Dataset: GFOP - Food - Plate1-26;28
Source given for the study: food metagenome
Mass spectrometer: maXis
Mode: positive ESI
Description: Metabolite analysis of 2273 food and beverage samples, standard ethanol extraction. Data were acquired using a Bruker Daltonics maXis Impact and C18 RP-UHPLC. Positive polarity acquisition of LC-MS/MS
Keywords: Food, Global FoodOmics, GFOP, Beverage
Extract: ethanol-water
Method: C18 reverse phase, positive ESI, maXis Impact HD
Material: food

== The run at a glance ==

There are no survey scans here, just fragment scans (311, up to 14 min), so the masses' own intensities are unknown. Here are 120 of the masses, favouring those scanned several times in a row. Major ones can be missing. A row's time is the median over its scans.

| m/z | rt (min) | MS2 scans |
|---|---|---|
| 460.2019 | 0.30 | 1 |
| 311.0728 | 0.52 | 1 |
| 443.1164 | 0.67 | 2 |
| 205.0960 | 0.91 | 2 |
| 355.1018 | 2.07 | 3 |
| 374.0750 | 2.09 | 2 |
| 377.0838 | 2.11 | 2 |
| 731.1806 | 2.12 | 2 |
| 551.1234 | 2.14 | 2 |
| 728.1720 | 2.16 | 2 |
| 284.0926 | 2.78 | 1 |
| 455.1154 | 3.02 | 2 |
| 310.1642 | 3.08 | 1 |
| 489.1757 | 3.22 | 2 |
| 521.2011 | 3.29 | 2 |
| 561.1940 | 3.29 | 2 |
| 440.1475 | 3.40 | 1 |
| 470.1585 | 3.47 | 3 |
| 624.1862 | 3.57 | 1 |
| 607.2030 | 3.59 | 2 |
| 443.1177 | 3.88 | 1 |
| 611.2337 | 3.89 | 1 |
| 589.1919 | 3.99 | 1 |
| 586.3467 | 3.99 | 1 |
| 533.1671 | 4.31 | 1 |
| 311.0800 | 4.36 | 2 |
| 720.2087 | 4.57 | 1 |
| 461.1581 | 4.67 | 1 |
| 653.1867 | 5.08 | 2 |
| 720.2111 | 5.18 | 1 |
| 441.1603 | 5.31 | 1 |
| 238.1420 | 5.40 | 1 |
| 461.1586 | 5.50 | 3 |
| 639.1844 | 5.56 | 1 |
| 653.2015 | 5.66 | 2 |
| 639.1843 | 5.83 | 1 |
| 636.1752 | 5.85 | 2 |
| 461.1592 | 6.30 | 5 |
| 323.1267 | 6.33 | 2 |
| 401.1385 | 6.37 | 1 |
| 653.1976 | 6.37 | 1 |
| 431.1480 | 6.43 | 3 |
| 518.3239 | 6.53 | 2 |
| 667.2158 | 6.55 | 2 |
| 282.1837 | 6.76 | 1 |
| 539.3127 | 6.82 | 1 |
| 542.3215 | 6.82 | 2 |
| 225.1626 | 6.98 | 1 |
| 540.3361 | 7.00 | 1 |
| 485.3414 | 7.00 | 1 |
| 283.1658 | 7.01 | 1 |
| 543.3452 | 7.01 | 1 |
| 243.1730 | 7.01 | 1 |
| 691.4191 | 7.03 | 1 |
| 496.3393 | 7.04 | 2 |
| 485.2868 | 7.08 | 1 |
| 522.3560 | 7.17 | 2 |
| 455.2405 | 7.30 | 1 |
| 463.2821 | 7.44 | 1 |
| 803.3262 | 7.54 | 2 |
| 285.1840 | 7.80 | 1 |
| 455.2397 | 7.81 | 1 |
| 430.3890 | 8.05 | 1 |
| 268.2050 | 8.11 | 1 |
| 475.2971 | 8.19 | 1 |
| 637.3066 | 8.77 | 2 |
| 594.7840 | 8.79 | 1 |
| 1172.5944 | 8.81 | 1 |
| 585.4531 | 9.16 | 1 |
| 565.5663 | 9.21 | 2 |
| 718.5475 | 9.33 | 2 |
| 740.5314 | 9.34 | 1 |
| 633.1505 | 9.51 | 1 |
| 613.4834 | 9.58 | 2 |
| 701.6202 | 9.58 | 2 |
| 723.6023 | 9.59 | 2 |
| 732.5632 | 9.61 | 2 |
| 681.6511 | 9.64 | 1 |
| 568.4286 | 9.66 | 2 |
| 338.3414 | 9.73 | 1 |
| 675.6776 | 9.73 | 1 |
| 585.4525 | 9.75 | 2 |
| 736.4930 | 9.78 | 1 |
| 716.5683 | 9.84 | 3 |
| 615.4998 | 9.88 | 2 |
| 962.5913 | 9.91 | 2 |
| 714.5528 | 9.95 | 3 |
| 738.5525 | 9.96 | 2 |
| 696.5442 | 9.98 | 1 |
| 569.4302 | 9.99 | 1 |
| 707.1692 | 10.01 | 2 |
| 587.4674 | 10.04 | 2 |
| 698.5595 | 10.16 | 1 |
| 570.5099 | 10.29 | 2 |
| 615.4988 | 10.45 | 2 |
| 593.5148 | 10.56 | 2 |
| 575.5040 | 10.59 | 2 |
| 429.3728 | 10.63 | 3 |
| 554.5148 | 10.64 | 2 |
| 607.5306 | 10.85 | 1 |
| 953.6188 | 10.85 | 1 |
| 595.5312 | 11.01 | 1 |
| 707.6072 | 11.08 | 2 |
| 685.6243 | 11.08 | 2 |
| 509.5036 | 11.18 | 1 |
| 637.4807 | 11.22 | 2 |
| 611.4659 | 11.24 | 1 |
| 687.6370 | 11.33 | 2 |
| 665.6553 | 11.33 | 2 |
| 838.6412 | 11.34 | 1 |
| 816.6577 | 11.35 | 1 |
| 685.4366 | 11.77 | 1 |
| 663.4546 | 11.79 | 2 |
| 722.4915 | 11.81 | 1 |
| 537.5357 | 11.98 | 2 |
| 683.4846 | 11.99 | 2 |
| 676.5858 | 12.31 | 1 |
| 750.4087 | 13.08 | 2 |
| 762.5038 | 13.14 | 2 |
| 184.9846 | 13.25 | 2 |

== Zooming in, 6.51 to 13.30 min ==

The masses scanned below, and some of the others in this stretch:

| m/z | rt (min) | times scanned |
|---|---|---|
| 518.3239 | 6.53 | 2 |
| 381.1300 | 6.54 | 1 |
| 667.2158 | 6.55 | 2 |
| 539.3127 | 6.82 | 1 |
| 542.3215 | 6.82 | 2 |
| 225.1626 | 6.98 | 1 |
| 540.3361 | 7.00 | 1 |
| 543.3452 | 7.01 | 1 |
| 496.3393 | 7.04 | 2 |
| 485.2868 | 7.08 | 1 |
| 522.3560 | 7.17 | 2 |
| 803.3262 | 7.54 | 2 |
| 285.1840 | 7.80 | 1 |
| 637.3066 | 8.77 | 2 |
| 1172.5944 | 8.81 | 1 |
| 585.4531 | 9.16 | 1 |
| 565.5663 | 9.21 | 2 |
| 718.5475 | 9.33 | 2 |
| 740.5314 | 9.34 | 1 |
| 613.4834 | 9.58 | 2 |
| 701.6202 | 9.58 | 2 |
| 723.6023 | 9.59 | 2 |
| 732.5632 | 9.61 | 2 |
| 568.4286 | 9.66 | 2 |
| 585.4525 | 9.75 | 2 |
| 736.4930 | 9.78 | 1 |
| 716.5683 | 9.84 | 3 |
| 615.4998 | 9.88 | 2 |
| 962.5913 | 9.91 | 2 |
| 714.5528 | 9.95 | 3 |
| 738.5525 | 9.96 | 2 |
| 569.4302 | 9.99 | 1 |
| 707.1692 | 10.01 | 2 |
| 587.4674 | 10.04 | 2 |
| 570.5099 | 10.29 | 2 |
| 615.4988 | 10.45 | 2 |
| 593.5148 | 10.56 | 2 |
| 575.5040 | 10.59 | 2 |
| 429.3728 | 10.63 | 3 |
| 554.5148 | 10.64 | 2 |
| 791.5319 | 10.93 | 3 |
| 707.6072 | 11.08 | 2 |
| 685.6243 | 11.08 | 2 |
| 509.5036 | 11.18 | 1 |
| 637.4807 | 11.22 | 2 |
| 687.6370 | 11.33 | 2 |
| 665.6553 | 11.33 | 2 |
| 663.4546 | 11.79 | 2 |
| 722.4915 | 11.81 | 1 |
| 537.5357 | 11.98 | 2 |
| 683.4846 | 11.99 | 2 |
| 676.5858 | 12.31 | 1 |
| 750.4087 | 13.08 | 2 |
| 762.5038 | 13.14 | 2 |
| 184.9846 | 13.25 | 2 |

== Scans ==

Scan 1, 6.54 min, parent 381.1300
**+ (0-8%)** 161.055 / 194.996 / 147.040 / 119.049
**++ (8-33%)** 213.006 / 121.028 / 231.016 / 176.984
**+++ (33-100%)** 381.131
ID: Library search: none. Ranked ion formulas (unconfirmed): C14H25N2O8S+, score 0.18.

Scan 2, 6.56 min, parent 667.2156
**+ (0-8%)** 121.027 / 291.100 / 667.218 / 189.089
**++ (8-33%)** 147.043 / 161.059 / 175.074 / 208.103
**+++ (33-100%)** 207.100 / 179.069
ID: Ion C36H36NaO11+, likely [M+Na]+ of C36H36O11; structure open.
Peak formulas, by exact mass: 667.218 = precursor; 207.100 = C12H15O3+; 179.069 = C10H11O3+; 175.074 = C11H11O2+; 161.059 = C10H9O2+; 147.043 = C9H7O2+; 121.027 = C7H5O2+
Chance of each structure for C36H36O11 [M+Na]+: Quiquesetinerviusin c, CCOC(c1ccc(O)c(OC)c1)C(COC(=O)c1ccc(O)cc1)Oc1ccc(C=CCOC(=O)c2ccc(O)cc2)cc1OC 0.45; none of these 0.55

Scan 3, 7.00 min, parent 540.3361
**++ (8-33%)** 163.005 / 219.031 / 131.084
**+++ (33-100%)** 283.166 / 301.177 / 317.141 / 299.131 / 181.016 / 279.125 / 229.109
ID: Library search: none. Ranked ion formulas (unconfirmed): C29H50NO6S+, score 0.32.

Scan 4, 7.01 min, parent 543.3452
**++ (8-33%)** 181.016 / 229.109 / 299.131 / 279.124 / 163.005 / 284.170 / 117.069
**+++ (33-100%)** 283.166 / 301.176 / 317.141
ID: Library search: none. Ranked ion formulas (unconfirmed): C28H51N2O6S+, score 0.30.

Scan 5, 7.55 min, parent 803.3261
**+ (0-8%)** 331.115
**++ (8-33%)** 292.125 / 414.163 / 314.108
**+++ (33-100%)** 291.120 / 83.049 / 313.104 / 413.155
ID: Best ion formula, uncertain: C42H52NaO14+. A better scan would help confirm this.
Peak formulas, by exact mass: 83.049 = C5H7O+

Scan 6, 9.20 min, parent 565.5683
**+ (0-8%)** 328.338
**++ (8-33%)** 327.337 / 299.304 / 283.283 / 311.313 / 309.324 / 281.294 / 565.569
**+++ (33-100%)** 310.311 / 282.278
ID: [M+H]+ of C36H72N2O2; a weak lead is N-[2-(hexadecanoylamino)ethyl]octadecanamide, CCCCCCCCCCCCCCCCCC(=O)NCCNC(=O)CCCCCCCCCCCCCCC or something close to it. Likely class: Fatty Acyls.
Peak formulas, by exact mass: 565.569 = precursor; 327.337 = C20H43N2O+; 310.311 = C20H40NO+; 309.324 = C20H41N2+; 299.304 = C18H39N2O+; 282.278 = C18H36NO+; 281.294 = C18H37N2+
Chance of each structure for C36H72N2O2 [M+H]+: N-[2-(hexadecanoylamino)ethyl]octadecanamide, CCCCCCCCCCCCCCCCCC(=O)NCCNC(=O)CCCCCCCCCCCCCCC 0.43; none of these 0.57

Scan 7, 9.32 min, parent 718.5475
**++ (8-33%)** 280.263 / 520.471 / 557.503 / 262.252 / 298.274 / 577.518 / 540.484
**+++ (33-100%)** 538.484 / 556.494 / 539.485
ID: Tentatively the lipid HexCer 33:1;O4 (C39H75NO10, [M+H]+).
Peak formulas, by exact mass: 577.518 = C37H69O4+ (loss of C2H7NO6); 556.494 = C33H66NO5+ (loss of C6H10O5); 538.484 = C33H64NO4+ (loss of C6H12O6); 520.471 = C33H62NO3+ (loss of C6H14O7); 298.274 = C18H36NO2+; 280.263 = C18H34NO+; 262.252 = C18H32N+

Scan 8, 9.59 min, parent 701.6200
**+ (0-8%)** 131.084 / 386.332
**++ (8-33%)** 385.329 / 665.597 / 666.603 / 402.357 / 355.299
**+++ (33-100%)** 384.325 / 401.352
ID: Best ion formula, uncertain: C44H81N2O4+. Likely class: Fatty Acyls.
Peak formulas, by exact mass: 665.597 = C44H77N2O2+ (loss of 2 H2O); 401.352 = C26H45N2O+; 384.325 = C26H42NO+; 355.299 = C25H39O+; 131.084 = C10H11+
Chance of each structure for C44H80N2O4 [M+H]+: CCCCCCC(O)CCCCCCCCCCC(=O)NCc1cccc(CNC(=O)CCCCCCCCCCC(O)CCCCCC)c1 0.28; CCCCCCC(O)CCCCCCCCCCC(=O)NCc1ccc(CNC(=O)CCCCCCCCCCC(O)CCCCCC)cc1 0.17; CCCCCCCC(O)CCCCCCCCCC(=O)NCc1cccc(CNC(=O)CCCCCCCCCC(O)CCCCCCC)c1 0.03; none of these 0.52

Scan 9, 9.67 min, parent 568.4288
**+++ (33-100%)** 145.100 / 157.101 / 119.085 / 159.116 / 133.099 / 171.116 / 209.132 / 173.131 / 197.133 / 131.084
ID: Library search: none. No confident formula. Small ions: 171.116 C13H15+, 157.101 C12H13+, 119.085 C9H11+.

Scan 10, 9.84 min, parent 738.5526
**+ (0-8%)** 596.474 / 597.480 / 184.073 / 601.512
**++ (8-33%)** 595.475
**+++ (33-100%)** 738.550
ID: Probably HexCer 34:1;O3, C40H77NO9, as [M+Na]+. Another ion of the same compound would help confirm this.
Peak formulas, by exact mass: 738.550 = precursor; 595.475 = C32H67O9+ (loss of C8H10NNa)

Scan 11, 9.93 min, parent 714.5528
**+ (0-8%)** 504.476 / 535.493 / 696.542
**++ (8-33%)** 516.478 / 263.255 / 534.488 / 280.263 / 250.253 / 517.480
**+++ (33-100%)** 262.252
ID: Tentatively the lipid HexCer 34:2;O3 (C40H75NO9, [M+H]+).
Peak formulas, by exact mass: 696.542 = C40H74NO8+ (loss of H2O); 534.488 = C34H64NO3+ (loss of C6H12O6); 516.478 = C34H62NO2+ (loss of C6H14O7); 504.476 = C33H62NO2+; 280.263 = C18H34NO+; 262.252 = C18H32N+; 250.253 = C17H32N+

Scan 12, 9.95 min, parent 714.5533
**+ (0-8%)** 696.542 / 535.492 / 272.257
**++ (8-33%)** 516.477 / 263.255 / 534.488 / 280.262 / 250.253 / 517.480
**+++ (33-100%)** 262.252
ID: Tentatively the lipid HexCer 34:2;O3 (C40H75NO9, [M+H]+).
Peak formulas, by exact mass: 696.542 = C40H74NO8+ (loss of H2O); 534.488 = C34H64NO3+ (loss of C6H12O6); 516.477 = C34H62NO2+ (loss of C6H14O7); 280.262 = C18H34NO+; 272.257 = C16H34NO2+; 262.252 = C18H32N+; 250.253 = C17H32N+

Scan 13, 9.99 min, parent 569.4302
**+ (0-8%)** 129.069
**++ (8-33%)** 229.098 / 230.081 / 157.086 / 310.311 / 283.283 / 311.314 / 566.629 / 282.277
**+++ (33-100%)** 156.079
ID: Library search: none. No confident formula.

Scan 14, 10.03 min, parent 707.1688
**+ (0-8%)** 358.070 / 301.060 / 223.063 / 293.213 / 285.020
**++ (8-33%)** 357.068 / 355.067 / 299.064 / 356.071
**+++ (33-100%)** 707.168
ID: Reads as siloxane background ion.

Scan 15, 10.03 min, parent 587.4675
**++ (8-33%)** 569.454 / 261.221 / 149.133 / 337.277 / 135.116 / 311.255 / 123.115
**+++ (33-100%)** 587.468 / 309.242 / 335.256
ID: Best ion formula, uncertain: C37H63O5+.
Peak formulas, by exact mass: 587.468 = precursor; 569.454 = C37H61O4+ (loss of H2O); 335.256 = C21H35O3+; 311.255 = C19H35O3+; 309.242 = C19H33O3+; 261.221 = C18H29O+; 149.133 = C11H17+; 135.116 = C10H15+; 123.115 = C9H15+

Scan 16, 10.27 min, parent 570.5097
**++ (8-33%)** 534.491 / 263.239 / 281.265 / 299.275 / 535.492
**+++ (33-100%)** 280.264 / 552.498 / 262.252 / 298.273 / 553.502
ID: Ion C34H68NO5+, likely [M+H]+ of C34H67NO5; structure open.
Peak formulas, by exact mass: 552.498 = C34H66NO4+ (loss of H2O); 298.273 = C18H36NO2+; 280.264 = C18H34NO+; 262.252 = C18H32N+

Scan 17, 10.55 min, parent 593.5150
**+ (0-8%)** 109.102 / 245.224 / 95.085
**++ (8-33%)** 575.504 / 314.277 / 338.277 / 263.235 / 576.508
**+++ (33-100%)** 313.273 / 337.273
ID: Best ion formula, uncertain: C37H69O5+.
Peak formulas, by exact mass: 575.504 = C37H67O4+ (loss of H2O); 337.273 = C21H37O3+; 313.273 = C19H37O3+; 263.235 = C18H31O+; 245.224 = C18H29+; 109.102 = C8H13+; 95.085 = C7H11+

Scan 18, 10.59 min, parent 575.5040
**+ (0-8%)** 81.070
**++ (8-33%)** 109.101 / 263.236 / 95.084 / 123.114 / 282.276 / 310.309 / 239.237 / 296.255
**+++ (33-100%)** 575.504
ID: Ion C37H67O4+, likely [M+H-H2O]+ of C37H68O5; structure open.
Peak formulas, by exact mass: 575.504 = precursor; 263.236 = C18H31O+; 239.237 = C16H31O+; 109.101 = C8H13+; 95.084 = C7H11+; 81.070 = C6H9+

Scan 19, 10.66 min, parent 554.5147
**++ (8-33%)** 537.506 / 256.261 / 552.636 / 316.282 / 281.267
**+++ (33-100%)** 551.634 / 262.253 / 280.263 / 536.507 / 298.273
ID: Composition C34H68NO4+; not identified further.
Peak formulas, by exact mass: 316.282 = C18H38NO3+; 298.273 = C18H36NO2+; 280.263 = C18H34NO+; 262.253 = C18H32N+; 256.261 = C16H34NO+

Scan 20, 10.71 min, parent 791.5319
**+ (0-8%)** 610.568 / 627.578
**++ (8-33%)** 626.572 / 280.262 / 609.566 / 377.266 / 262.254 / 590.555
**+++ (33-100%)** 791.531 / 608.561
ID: Best ion formula, uncertain: C45H77NO8P+. What was isolated is the M+1 isotope of that ion.

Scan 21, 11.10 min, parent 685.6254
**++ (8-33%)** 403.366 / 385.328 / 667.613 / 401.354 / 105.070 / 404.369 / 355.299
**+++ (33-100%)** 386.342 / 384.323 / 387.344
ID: Best ion formula, uncertain: C44H81N2O3+.
Peak formulas, by exact mass: 667.613 = C44H79N2O2+ (loss of H2O); 403.366 = C26H47N2O+; 401.354 = C26H45N2O+; 386.342 = C26H44NO+; 384.323 = C26H42NO+; 355.299 = C25H39O+; 105.070 = C8H9+
Chance of each structure for C44H80N2O3 [M+H]+: CCCCCCCCCCCCCCCCCC(=O)NCc1cccc(CNC(=O)CCCCCCCCCCC(O)CCCCCC)c1 0.26; none of these 0.74

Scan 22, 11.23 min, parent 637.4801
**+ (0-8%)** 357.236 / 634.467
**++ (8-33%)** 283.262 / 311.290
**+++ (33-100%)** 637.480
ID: Ion C39H66NaO5+, likely [M+Na]+ of C39H66O5; structure open.
Peak formulas, by exact mass: 637.480 = precursor; 357.236 = C21H34NaO3+; 311.290 = C20H39O2+; 283.262 = C18H35O2+

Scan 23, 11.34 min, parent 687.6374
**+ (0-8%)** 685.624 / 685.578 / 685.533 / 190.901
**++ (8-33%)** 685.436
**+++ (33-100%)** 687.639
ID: Composition C42H84N2NaO3+; not identified further. Another ion of the same compound would help confirm this.

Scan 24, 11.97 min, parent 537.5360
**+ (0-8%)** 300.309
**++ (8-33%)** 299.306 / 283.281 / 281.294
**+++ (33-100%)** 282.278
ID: [M+H]+ of C34H68N2O2; a weak lead is N-[2-(hexadecanoylamino)ethyl]hexadecanamide, CCCCCCCCCCCCCCCC(=O)NCCNC(=O)CCCCCCCCCCCCCCC or something close to it. Likely class: Fatty Acyls.
Peak formulas, by exact mass: 299.306 = C18H39N2O+; 282.278 = C18H36NO+; 281.294 = C18H37N2+

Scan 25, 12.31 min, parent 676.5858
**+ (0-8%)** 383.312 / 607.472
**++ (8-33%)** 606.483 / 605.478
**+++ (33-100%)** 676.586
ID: Composition C40H79NNaO5+; not identified further. Another ion of the same compound would help confirm this.

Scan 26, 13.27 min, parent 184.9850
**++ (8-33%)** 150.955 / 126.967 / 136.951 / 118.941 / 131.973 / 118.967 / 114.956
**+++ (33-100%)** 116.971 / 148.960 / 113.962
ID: Reads as inorganic or metal-containing ion.

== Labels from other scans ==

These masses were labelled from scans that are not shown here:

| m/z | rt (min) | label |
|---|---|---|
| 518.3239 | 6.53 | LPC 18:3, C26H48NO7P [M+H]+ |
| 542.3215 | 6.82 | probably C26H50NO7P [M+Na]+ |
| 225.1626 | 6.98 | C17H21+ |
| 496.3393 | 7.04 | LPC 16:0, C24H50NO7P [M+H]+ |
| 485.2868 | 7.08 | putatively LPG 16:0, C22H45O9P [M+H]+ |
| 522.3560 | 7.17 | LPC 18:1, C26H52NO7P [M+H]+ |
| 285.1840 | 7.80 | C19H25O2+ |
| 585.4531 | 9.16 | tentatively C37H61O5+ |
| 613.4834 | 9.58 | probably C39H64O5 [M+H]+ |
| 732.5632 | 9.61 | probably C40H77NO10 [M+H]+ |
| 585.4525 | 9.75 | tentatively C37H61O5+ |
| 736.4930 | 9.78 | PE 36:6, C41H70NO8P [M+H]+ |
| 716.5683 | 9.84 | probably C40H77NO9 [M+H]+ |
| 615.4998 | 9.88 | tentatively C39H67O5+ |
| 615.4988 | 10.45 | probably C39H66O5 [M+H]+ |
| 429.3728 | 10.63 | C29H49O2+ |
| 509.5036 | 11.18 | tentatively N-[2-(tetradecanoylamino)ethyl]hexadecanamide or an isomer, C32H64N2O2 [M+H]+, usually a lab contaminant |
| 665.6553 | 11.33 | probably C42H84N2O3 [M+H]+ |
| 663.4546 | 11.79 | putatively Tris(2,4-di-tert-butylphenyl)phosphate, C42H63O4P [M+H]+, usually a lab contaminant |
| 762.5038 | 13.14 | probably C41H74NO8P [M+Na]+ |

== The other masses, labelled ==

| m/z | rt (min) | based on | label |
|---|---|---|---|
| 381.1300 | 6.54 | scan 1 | no label |
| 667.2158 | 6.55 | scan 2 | probably C36H36O11 [M+Na]+ |
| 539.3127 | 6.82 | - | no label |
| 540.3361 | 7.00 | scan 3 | no label |
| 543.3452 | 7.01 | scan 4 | no label |
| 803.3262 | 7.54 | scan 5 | tentatively C42H52NaO14+ |
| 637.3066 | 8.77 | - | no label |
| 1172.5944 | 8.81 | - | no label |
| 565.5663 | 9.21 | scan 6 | tentatively N-[2-(hexadecanoylamino)ethyl]octadecanamide or an isomer, C36H72N2O2 [M+H]+, usually a lab contaminant |
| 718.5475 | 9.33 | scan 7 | tentatively HexCer 33:1;O4, C39H75NO10 [M+H]+ |
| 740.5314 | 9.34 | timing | probably [M+Na]+ of the molecule that gives 718.5475 (tentatively HexCer 33:1;O4) |
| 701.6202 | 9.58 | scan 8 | tentatively C44H81N2O4+ |
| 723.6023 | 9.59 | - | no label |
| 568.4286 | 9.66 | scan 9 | no label |
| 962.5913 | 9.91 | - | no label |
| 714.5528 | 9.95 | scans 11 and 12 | tentatively HexCer 34:2;O3, C40H75NO9 [M+H]+ |
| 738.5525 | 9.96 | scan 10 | likely HexCer 34:1;O3, C40H77NO9 [M+Na]+ |
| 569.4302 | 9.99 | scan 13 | no label |
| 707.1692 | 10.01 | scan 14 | probably a siloxane background ion |
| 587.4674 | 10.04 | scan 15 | tentatively C37H63O5+ |
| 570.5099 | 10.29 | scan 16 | probably C34H67NO5 [M+H]+ |
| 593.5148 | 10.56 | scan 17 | tentatively C37H69O5+ |
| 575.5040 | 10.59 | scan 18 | probably C37H68O5 [M+H-H2O]+ |
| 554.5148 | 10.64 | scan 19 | C34H68NO4+ |
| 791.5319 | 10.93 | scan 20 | perhaps an isotope peak of C45H77NO8P+ |
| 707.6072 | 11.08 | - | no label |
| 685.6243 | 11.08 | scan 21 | tentatively C44H81N2O3+ |
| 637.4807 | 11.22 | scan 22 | probably C39H66O5 [M+Na]+ |
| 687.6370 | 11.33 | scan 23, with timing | probably [M+Na]+ of the molecule that gives 665.6553 (C42H84N2O3) |
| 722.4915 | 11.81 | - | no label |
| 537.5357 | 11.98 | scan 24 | tentatively N-[2-(hexadecanoylamino)ethyl]hexadecanamide or an isomer, C34H68N2O2 [M+H]+, usually a lab contaminant |
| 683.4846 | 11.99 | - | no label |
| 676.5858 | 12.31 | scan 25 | probably C40H79NNaO5+ |
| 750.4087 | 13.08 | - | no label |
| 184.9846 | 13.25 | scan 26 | probably an inorganic or metal-containing ion |

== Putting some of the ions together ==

- At 9.33 min, 2 masses probably come from one molecule, tentatively HexCer 33:1;O4 (C39H75NO10): 718.5475 [M+H]+ and 740.5314 [M+Na]+.
- At 11.33 min, 2 masses probably come from one molecule, C42H84N2O3: 665.6553 [M+H]+ and 687.6370 [M+Na]+.